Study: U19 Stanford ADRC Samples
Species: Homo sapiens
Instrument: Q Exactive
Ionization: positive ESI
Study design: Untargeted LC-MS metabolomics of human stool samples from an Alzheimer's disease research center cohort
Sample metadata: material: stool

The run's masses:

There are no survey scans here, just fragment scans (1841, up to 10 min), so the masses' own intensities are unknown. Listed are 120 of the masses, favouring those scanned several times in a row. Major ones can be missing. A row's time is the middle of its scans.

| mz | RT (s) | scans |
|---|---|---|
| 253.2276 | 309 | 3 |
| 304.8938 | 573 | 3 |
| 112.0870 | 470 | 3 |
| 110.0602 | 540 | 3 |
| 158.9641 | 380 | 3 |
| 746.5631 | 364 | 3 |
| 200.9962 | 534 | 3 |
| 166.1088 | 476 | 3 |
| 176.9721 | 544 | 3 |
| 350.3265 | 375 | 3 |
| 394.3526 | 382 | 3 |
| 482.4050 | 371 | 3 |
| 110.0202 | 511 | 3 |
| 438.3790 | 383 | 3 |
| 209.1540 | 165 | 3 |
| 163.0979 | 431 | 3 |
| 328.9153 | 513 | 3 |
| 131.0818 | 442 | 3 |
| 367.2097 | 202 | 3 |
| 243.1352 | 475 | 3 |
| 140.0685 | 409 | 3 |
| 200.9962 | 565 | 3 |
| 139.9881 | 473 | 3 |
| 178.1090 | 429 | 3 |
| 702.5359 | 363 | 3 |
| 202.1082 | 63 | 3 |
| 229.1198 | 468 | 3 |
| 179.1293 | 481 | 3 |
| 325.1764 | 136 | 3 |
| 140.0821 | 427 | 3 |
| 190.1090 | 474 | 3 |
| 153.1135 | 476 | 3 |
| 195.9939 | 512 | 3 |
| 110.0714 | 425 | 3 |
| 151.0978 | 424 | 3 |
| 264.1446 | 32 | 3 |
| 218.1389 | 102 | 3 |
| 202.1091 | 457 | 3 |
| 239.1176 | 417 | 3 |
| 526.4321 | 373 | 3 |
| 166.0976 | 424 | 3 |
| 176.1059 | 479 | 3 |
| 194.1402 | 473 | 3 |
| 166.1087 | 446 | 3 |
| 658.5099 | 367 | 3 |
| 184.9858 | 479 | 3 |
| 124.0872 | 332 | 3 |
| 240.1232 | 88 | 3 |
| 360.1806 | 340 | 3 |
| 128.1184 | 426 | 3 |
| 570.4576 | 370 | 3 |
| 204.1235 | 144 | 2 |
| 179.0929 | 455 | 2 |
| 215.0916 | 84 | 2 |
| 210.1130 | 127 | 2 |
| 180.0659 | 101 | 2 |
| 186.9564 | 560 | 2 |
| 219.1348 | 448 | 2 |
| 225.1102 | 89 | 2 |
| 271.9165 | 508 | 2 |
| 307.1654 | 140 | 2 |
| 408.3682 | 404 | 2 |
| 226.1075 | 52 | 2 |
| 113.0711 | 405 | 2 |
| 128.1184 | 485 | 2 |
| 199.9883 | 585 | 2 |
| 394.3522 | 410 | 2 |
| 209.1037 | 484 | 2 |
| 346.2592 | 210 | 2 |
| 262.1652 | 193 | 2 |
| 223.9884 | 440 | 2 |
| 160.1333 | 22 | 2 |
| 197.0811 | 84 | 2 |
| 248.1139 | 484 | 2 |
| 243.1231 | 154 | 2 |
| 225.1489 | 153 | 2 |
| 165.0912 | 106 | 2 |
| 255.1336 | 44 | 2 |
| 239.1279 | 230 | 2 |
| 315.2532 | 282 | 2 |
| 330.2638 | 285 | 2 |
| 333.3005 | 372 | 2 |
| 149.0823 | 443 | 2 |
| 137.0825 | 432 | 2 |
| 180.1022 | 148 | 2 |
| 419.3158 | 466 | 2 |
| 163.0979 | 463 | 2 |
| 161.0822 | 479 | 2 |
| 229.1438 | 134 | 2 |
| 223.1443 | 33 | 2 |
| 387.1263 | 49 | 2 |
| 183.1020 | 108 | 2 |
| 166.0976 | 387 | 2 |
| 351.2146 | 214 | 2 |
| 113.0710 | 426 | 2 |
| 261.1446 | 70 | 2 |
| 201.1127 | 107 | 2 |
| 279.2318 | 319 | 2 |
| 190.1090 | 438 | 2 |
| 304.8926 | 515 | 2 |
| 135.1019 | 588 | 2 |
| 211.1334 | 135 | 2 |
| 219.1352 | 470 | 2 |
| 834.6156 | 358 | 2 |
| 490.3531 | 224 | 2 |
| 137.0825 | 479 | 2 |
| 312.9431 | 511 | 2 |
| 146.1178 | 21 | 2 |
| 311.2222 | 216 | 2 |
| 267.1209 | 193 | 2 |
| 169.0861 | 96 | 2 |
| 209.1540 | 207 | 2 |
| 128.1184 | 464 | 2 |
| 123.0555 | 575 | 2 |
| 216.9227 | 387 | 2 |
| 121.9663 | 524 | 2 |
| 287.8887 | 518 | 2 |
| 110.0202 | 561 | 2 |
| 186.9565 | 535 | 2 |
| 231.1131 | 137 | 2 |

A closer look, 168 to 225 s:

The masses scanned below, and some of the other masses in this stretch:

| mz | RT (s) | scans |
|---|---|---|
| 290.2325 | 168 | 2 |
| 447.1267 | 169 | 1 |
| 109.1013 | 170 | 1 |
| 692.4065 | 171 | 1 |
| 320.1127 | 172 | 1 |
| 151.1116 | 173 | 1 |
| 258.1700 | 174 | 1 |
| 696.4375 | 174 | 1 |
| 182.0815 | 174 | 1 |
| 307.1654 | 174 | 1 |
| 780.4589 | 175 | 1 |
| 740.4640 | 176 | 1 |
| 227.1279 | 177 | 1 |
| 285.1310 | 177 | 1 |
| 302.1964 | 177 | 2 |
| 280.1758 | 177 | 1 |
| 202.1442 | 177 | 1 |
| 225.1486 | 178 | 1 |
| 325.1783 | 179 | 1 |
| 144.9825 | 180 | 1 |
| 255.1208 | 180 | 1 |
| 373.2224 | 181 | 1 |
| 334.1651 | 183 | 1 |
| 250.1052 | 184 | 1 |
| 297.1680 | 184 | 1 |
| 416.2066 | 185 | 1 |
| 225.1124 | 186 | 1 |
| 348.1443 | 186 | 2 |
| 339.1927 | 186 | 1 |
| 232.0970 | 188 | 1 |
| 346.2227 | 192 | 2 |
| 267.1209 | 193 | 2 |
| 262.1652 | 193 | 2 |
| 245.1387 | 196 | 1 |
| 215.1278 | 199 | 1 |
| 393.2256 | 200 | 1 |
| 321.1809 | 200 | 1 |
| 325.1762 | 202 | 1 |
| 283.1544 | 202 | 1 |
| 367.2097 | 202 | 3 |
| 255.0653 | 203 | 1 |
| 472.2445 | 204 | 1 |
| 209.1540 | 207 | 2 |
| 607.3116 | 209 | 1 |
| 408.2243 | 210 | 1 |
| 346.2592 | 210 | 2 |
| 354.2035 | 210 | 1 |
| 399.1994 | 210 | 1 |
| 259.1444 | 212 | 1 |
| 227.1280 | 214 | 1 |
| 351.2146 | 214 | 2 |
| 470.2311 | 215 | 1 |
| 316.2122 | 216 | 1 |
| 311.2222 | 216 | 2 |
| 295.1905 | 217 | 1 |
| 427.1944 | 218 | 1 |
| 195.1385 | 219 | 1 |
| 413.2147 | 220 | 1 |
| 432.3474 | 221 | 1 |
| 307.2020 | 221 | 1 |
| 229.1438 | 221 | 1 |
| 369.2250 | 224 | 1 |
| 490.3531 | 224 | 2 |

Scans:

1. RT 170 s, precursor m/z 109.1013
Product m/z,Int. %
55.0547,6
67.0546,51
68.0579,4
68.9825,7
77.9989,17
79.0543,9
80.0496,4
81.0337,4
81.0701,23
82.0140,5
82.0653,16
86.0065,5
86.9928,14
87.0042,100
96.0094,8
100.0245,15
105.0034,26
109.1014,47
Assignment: Ion formula C8H13+; adduct and structure open. A better scan would help confirm this. Some main peaks are unassigned, so the spectrum may be mixed.

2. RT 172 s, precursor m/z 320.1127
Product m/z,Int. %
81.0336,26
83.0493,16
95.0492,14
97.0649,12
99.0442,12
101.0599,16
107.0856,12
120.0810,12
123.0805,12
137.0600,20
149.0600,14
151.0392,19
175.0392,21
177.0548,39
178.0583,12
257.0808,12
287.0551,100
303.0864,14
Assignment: Tentative composition C16H18NO6+. (p = 0.87).
Annotated peaks:
  81.0336 C5H5O+
  83.0493 C5H7O+
  95.0492 C6H7O+
  97.0649 C6H9O+
  99.0442 C5H7O2+
  101.0599 C5H9O2+
  107.0856 C8H11+
  120.0810 C8H10N+
  123.0805 C8H11O+
  137.0600 C8H9O2+
  149.0600 C9H9O2+
  151.0392 C8H7O3+
  175.0392 C10H7O3+
  177.0548 C10H9O3+
  257.0808 C15H13O4+ (loss of CH5NO2)
  303.0864 C16H15O6+ (loss of NH3)

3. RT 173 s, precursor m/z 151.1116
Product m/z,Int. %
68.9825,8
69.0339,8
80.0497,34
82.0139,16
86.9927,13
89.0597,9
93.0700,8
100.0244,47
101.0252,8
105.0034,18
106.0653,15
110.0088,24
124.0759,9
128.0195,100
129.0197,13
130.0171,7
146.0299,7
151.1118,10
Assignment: Ion formula C10H15O+; adduct and structure open. Some main peaks are unassigned, so the spectrum may be mixed.

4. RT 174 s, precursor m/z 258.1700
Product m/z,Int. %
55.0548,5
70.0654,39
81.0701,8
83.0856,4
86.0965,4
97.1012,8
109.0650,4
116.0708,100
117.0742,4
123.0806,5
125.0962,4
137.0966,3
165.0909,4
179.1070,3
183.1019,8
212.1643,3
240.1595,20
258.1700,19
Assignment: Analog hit: 3-hydroxylauroyl proline | CCCCCCCCCC(O)CC(=O)N1CCCC1C(=O)O | [M+H]+ | delta -56.0626 | -C4H8. (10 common, 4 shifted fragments) Ion C13H24NO4+, neutral C13H23NO4. Probably C4H8 fewer (shorter chain); the site is not known. The link is tentative.
Annotated peaks:
  55.0548 C4H7+
  70.0654 C4H8N+
  81.0701 C6H9+
  83.0856 C6H11+
  97.1012 C7H13+
  116.0708 C5H10NO2+
  125.0962 C8H13O+
  212.1643 C12H22NO2+ (loss of CH2O2)
  240.1595 C13H22NO3+ (loss of H2O)
  258.1700 precursor

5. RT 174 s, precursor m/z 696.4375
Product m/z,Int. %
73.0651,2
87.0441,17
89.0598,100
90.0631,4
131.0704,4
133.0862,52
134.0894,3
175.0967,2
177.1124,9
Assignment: [M+NH4]+ of C30H62O16, probably HO-PEG15-OH, OCCOCCOCCOCCOCCOCCOCCOCCOCCOCCOCCOCCOCCOCCOCCO. (p = 0.89).
Annotated peaks:
  87.0441 C4H7O2+
  89.0598 C4H9O2+ (piece *CCOCCO)
  131.0704 C6H11O3+
  133.0862 C6H13O3+ (piece *CCOCCOCCO)
  177.1124 C8H17O4+ (piece *CCOCCOCCOCCO)
Structure candidates for C30H62O16 [M+NH4]+, most likely first:
  HO-PEG15-OH, OCCOCCOCCOCCOCCOCCOCCOCCOCCOCCOCCOCCOCCOCCOCCO: 0.89
  something else: 0.11

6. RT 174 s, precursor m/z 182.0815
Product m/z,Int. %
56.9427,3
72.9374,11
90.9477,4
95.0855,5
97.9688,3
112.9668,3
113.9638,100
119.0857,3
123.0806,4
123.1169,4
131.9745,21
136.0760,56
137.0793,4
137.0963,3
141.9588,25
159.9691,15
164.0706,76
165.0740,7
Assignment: Ion C9H12NO3+, likely [M+H]+ of C9H11NO3; structure open. Some main peaks are unassigned, so the spectrum may be mixed.

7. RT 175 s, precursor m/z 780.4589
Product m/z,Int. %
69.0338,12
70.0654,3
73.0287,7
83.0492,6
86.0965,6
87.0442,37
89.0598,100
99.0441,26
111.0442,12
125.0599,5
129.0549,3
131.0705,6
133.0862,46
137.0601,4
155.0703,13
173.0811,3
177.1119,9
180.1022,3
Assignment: Low-mass fragments fit 155.0703 C8H11O3+, 133.0862 C6H13O3+, 131.0705 C6H11O3+, 125.0599 C7H9O2+, 111.0442 C6H7O2+, 99.0441 C5H7O2+, 89.0598 C4H9O2+, 87.0442 C4H7O2+, 86.0965 C5H12N+, 83.0492 C5H7O+, 73.0287 C3H5O2+, 69.0338 C4H5O+. Formula: undetermined. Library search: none.

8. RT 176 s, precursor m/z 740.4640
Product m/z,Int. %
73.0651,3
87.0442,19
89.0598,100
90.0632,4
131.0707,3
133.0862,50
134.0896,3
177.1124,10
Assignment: [M+NH4]+ of C32H66O17, probably HO-PEG16-OH, OCCOCCOCCOCCOCCOCCOCCOCCOCCOCCOCCOCCOCCOCCOCCOCCO. (p = 0.84).
Annotated peaks:
  87.0442 C4H7O2+
  89.0598 C4H9O2+ (piece *CCOCCO)
  133.0862 C6H13O3+ (piece *CCOCCOCCO)
  177.1124 C8H17O4+ (piece *CCOCCOCCOCCO)
Structure candidates for C32H66O17 [M+NH4]+, most likely first:
  HO-PEG16-OH, OCCOCCOCCOCCOCCOCCOCCOCCOCCOCCOCCOCCOCCOCCOCCOCCO: 0.84
  something else: 0.16

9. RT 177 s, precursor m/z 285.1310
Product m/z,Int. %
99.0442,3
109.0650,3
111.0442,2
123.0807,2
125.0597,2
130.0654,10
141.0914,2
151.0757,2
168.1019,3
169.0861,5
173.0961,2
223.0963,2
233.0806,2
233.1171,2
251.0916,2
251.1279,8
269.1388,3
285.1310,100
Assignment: Low-mass fragments fit 141.0914 C8H13O2+, 130.0654 C9H8N+, 123.0807 C8H11O+, 109.0650 C7H9O+, 99.0442 C5H7O2+. Formula: undetermined. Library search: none.

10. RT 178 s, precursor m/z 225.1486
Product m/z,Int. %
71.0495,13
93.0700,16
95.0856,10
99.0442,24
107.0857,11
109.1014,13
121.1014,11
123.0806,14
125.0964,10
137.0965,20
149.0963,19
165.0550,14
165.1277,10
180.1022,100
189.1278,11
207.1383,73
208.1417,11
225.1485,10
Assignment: Ion C13H21O3+, likely [M+H]+ of C13H20O3; structure open. (p = 0.92).
Annotated peaks:
  71.0495 C4H7O+
  93.0700 C7H9+
  95.0856 C7H11+
  99.0442 C5H7O2+
  107.0857 C8H11+
  109.1014 C8H13+
  121.1014 C9H13+
  123.0806 C8H11O+
  125.0964 C8H13O+
  137.0965 C9H13O+ (loss of C4H8O2)
  149.0963 C10H13O+ (loss of C3H8O2)
  165.1277 C11H17O+ (loss of C2H4O2)
  189.1278 C13H17O+ (loss of 2 H2O)
  207.1383 C13H19O2+ (loss of H2O)
  225.1485 precursor

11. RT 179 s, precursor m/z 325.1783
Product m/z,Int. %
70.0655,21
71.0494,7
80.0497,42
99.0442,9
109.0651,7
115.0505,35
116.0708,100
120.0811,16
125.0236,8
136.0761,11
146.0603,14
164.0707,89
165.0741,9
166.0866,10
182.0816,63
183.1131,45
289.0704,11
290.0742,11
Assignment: Low-mass fragments fit 136.0761 C8H10NO+, 125.0236 C6H5O3+, 120.0811 C8H10N+, 116.0708 C5H10NO2+, 115.0505 C4H7N2O2+, 109.0651 C7H9O+, 99.0442 C5H7O2+, 80.0497 C5H6N+, 71.0494 C4H7O+, 70.0655 C4H8N+. Formula: undetermined. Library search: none.

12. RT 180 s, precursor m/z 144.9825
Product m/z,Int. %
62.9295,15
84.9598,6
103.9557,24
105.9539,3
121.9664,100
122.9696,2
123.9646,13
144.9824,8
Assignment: Likely inorganic or metal-containing ion. (p = 0.80)

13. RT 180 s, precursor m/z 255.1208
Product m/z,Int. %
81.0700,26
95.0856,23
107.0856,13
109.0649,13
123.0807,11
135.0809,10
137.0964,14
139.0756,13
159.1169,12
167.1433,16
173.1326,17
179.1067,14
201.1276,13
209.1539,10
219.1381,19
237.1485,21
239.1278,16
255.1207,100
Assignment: Ion C11H20NaO5+, likely [M+Na]+ of C11H20O5; structure open. (p = 0.73).
Annotated peaks:
  81.0700 C6H9+
  95.0856 C7H11+
  107.0856 C8H11+
  109.0649 C7H9O+
  123.0807 C8H11O+
  135.0809 C9H11O+
  137.0964 C9H13O+
  139.0756 C8H11O2+
  179.1067 C11H15O2+
  255.1207 precursor

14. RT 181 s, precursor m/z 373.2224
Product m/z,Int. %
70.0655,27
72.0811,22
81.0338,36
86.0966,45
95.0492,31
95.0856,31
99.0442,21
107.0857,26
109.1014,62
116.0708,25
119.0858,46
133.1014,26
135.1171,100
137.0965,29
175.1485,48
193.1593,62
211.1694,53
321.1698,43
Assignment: Mass differences fit C6H10O5 to 211.1694, C6H12O6 to 193.1593. Low-mass fragments fit 137.0965 C9H13O+, 135.1171 C10H15+, 133.1014 C10H13+, 119.0858 C9H11+, 116.0708 C5H10NO2+, 109.1014 C8H13+, 107.0857 C8H11+, 99.0442 C5H7O2+, 95.0856 C7H11+, 95.0492 C6H7O+, 86.0966 C5H12N+, 81.0338 C5H5O+, 72.0811 C4H10N+, 70.0655 C4H8N+. Formula: undetermined. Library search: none.

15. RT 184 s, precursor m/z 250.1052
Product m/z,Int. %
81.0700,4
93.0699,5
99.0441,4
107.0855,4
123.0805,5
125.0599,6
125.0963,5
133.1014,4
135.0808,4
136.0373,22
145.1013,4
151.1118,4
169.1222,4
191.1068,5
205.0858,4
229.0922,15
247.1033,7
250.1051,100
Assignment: Tentative composition C11H17NNaO4+. A better scan would help confirm this. (p = 0.79).
Annotated peaks:
  81.0700 C6H9+
  93.0699 C7H9+
  99.0441 C5H7O2+
  107.0855 C8H11+
  123.0805 C8H11O+
  125.0599 C7H9O2+
  125.0963 C8H13O+
  133.1014 C10H13+
  135.0808 C9H11O+
  136.0373 C5H7NNaO2+
  151.1118 C10H15O+ (loss of CH2NNaO3)
  169.1222 C10H17O2+ (loss of CNNaO2)
  250.1051 precursor

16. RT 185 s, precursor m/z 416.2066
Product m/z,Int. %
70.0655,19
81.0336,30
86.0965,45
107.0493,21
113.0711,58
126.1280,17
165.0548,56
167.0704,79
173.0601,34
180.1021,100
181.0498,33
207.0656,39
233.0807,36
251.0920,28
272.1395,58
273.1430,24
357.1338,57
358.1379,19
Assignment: Tentative composition C23H30NO6+. (p = 0.60).
Annotated peaks:
  70.0655 C4H8N+
  81.0336 C5H5O+
  86.0965 C5H12N+
  107.0493 C7H7O+
  126.1280 C8H16N+
  165.0548 C9H9O3+
  167.0704 C9H11O3+
  173.0601 C11H9O2+
  180.1021 C10H14NO2+
  181.0498 C9H9O4+
  207.0656 C11H11O4+
  233.0807 C13H13O4+
  251.0920 C13H15O5+
  357.1338 C20H21O6+ (loss of C3H9N)

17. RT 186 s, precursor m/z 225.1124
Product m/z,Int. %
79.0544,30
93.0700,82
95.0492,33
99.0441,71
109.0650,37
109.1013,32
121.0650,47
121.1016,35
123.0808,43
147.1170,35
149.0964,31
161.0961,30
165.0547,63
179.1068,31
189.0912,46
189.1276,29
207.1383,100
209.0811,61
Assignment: Ion formula C12H17O4+; adduct and structure open. (p = 0.99).
Annotated peaks:
  79.0544 C6H7+
  93.0700 C7H9+
  95.0492 C6H7O+
  99.0441 C5H7O2+
  109.0650 C7H9O+
  109.1013 C8H13+
  121.0650 C8H9O+
  121.1016 C9H13+
  123.0808 C8H11O+
  147.1170 C11H15+ (loss of CH2O4)
  149.0964 C10H13O+ (loss of C2H4O3)
  161.0961 C11H13O+ (loss of CH2O2 + H2O)
  165.0547 C9H9O3+ (loss of C3H8O)
  179.1068 C11H15O2+ (loss of CH2O2)
  189.0912 C12H13O2+ (loss of 2 H2O)
  209.0811 C11H13O4+ (loss of CH4)

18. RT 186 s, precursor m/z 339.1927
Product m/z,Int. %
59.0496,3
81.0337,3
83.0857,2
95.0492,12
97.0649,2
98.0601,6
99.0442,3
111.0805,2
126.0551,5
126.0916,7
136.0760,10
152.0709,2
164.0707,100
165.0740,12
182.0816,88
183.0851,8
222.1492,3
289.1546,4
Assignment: Low-mass fragments fit 136.0760 C8H10NO+, 126.0916 C7H12NO+, 98.0601 C5H8NO+, 95.0492 C6H7O+. Candidate ion formulas, none certain: C17H27N2O5+, score 0.09. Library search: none.

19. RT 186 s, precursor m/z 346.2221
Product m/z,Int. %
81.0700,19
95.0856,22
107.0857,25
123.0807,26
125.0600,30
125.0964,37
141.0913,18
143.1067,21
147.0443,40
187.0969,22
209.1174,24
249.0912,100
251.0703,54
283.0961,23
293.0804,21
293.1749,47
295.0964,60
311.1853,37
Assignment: Ion C17H32NO6+, likely [M+NH4]+ of C17H28O6; structure open. A better scan would help confirm this. (p = 0.86).
Annotated peaks:
  81.0700 C6H9+
  95.0856 C7H11+
  107.0857 C8H11+
  123.0807 C8H11O+
  125.0600 C7H9O2+
  125.0964 C8H13O+
  141.0913 C8H13O2+
  143.1067 C8H15O2+
  147.0443 C9H7O2+
  187.0969 C9H15O4+
  293.1749 C17H25O4+ (loss of 2 H2O + NH3)
  311.1853 C17H27O5+ (loss of H2O + NH3)

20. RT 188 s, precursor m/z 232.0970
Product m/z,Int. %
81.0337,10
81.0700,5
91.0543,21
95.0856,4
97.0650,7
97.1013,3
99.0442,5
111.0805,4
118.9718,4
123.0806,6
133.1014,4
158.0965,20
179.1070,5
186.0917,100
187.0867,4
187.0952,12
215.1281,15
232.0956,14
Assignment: Ion formula C13H14NO3+; adduct and structure open. (p = 0.99).
Annotated peaks:
  81.0337 C5H5O+
  81.0700 C6H9+
  91.0543 C7H7+
  97.0650 C6H9O+
  99.0442 C5H7O2+
  123.0806 C8H11O+
  158.0965 C11H12N+ (loss of C2H2O3)
  186.0917 C12H12NO+ (loss of CH2O2)
  232.0956 precursor

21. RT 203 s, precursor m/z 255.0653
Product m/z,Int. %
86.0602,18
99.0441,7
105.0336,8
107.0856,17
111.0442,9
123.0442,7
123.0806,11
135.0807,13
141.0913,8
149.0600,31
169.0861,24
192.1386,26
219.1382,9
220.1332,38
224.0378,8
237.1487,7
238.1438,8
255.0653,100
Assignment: Tentative composition C15H11O4+. A better scan would help confirm this.

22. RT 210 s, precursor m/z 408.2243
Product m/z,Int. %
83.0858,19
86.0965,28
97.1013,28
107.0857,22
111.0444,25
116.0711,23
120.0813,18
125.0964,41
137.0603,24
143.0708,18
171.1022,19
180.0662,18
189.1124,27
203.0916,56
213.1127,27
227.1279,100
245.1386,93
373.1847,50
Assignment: Ion formula C18H34NO9+; adduct and structure open. (p = 0.93).
Annotated peaks:
  83.0858 C6H11+
  97.1013 C7H13+
  107.0857 C8H11+
  111.0444 C6H7O2+
  125.0964 C8H13O+
  137.0603 C8H9O2+
  143.0708 C7H11O3+
  171.1022 C9H15O3+
  180.0662 C9H10NO3+
  189.1124 C9H17O4+
  203.0916 C9H15O5+
  213.1127 C11H17O4+
  227.1279 C12H19O4+
  245.1386 C12H21O5+
  373.1847 C18H29O8+ (loss of H2O + NH3)

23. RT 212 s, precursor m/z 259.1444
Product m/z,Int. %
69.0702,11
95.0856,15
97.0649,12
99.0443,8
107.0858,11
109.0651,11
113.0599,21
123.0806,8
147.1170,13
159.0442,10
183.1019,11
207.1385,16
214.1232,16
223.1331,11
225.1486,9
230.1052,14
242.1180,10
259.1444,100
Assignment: C15H19N2O2+ fits the precursor's mass; [M+H]+ of C15H18N2O2. Structure not assigned.
Annotated peaks:
  69.0702 C5H9+
  95.0856 C7H11+
  97.0649 C6H9O+
  99.0443 C5H7O2+
  107.0858 C8H11+
  109.0651 C7H9O+
  113.0599 C6H9O2+
  123.0806 C8H11O+
  147.1170 C11H15+
  159.0442 C10H7O2+
  214.1232 C14H16NO+ (loss of CH3NO)
  230.1052 C13H14N2O2+•
  242.1180 C15H16NO2+ (loss of NH3)
  259.1444 precursor

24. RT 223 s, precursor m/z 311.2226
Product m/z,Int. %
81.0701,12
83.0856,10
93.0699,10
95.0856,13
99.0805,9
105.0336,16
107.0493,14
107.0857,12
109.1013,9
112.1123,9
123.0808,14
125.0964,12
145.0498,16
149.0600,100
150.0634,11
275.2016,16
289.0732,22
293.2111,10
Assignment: Tentative composition C18H31O4+. (p = 0.87).
Annotated peaks:
  81.0701 C6H9+
  83.0856 C6H11+
  93.0699 C7H9+
  95.0856 C7H11+
  99.0805 C6H11O+
  105.0336 C7H5O+
  107.0493 C7H7O+
  107.0857 C8H11+
  109.1013 C8H13+
  123.0808 C8H11O+
  125.0964 C8H13O+
  145.0498 C6H9O4+
  149.0600 C9H9O2+
  275.2016 C18H27O2+ (loss of 2 H2O)
  293.2111 C18H29O3+ (loss of H2O)

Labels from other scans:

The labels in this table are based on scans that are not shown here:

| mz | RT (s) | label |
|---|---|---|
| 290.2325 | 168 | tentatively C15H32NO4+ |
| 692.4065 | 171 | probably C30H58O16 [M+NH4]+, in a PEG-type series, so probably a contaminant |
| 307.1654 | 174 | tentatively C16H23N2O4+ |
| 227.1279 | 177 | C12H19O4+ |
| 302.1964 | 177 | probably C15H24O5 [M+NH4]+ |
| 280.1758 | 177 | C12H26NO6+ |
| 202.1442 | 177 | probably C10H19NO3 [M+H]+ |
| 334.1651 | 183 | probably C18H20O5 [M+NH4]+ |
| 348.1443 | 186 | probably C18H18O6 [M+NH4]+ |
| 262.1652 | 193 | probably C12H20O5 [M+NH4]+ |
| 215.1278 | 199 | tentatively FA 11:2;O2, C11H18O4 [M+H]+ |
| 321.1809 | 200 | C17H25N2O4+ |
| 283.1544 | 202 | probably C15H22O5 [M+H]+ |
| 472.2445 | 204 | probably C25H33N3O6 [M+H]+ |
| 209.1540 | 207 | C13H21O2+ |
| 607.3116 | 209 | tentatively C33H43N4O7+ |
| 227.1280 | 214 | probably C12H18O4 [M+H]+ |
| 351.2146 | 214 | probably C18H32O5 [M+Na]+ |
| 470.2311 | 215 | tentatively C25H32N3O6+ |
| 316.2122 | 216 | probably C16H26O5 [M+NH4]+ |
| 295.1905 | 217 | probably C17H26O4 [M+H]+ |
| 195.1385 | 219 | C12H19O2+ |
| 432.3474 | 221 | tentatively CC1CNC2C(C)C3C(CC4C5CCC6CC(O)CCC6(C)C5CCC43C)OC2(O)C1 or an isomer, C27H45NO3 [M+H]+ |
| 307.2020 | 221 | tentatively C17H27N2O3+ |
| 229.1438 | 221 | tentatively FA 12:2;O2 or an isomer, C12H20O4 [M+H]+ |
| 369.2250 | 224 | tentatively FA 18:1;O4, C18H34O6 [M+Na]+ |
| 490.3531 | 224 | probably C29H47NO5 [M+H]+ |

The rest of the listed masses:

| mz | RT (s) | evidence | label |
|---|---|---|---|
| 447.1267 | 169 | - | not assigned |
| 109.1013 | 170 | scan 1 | probably C8H13+ (the spectrum may be mixed) |
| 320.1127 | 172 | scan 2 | tentatively C16H18NO6+ |
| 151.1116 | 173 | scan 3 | probably C10H15O+ (the spectrum may be mixed) |
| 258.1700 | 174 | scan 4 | probably C13H23NO4 [M+H]+ |
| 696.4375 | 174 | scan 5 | likely HO-PEG15-OH, C30H62O16 [M+NH4]+, usually a lab contaminant |
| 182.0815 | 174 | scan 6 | probably C9H11NO3 [M+H]+ (the spectrum may be mixed) |
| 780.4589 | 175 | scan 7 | not assigned |
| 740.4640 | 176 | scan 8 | likely HO-PEG16-OH, C32H66O17 [M+NH4]+, usually a lab contaminant |
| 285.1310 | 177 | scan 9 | not assigned |
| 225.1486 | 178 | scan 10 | probably C13H20O3 [M+H]+ |
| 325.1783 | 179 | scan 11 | not assigned |
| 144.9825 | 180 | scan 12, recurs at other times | probably an inorganic or metal-containing ion (perhaps background, or a peak's tail) |
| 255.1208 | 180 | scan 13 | probably C11H20O5 [M+Na]+ |
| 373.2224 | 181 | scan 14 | not assigned |
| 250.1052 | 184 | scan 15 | tentatively C11H17NNaO4+ |
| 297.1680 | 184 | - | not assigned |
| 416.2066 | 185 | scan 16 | tentatively C23H30NO6+ |
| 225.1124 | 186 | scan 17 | C12H17O4+ |
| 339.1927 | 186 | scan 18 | not assigned |
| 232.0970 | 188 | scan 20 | C13H14NO3+ |
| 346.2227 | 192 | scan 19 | probably C17H28O6 [M+NH4]+ |
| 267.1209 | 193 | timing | probably [M+Na]+ of the molecule that gives 262.1652 (C12H20O5) |
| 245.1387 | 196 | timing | probably [M+H]+ of the molecule that gives 262.1652 (C12H20O5) |
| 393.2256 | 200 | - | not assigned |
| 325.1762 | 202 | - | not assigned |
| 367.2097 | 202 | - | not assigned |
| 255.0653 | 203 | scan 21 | tentatively C15H11O4+ |
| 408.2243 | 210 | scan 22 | C18H34NO9+ |
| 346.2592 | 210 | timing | probably [M+NH4]+ of the molecule that gives 351.2146 (C18H32O5) |
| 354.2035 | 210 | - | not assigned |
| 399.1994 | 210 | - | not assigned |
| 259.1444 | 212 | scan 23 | probably C15H18N2O2 [M+H]+ |
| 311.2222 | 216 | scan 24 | tentatively C18H31O4+ |
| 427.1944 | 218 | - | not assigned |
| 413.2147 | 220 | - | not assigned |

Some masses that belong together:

- At 193 s, 3 masses probably come from one molecule, C12H20O5: 262.1652 [M+NH4]+, 245.1387 [M+H]+ and 267.1209 [M+Na]+.
- At 214 s, 2 masses probably come from one molecule, C18H32O5: 351.2146 [M+Na]+ and 346.2592 [M+NH4]+.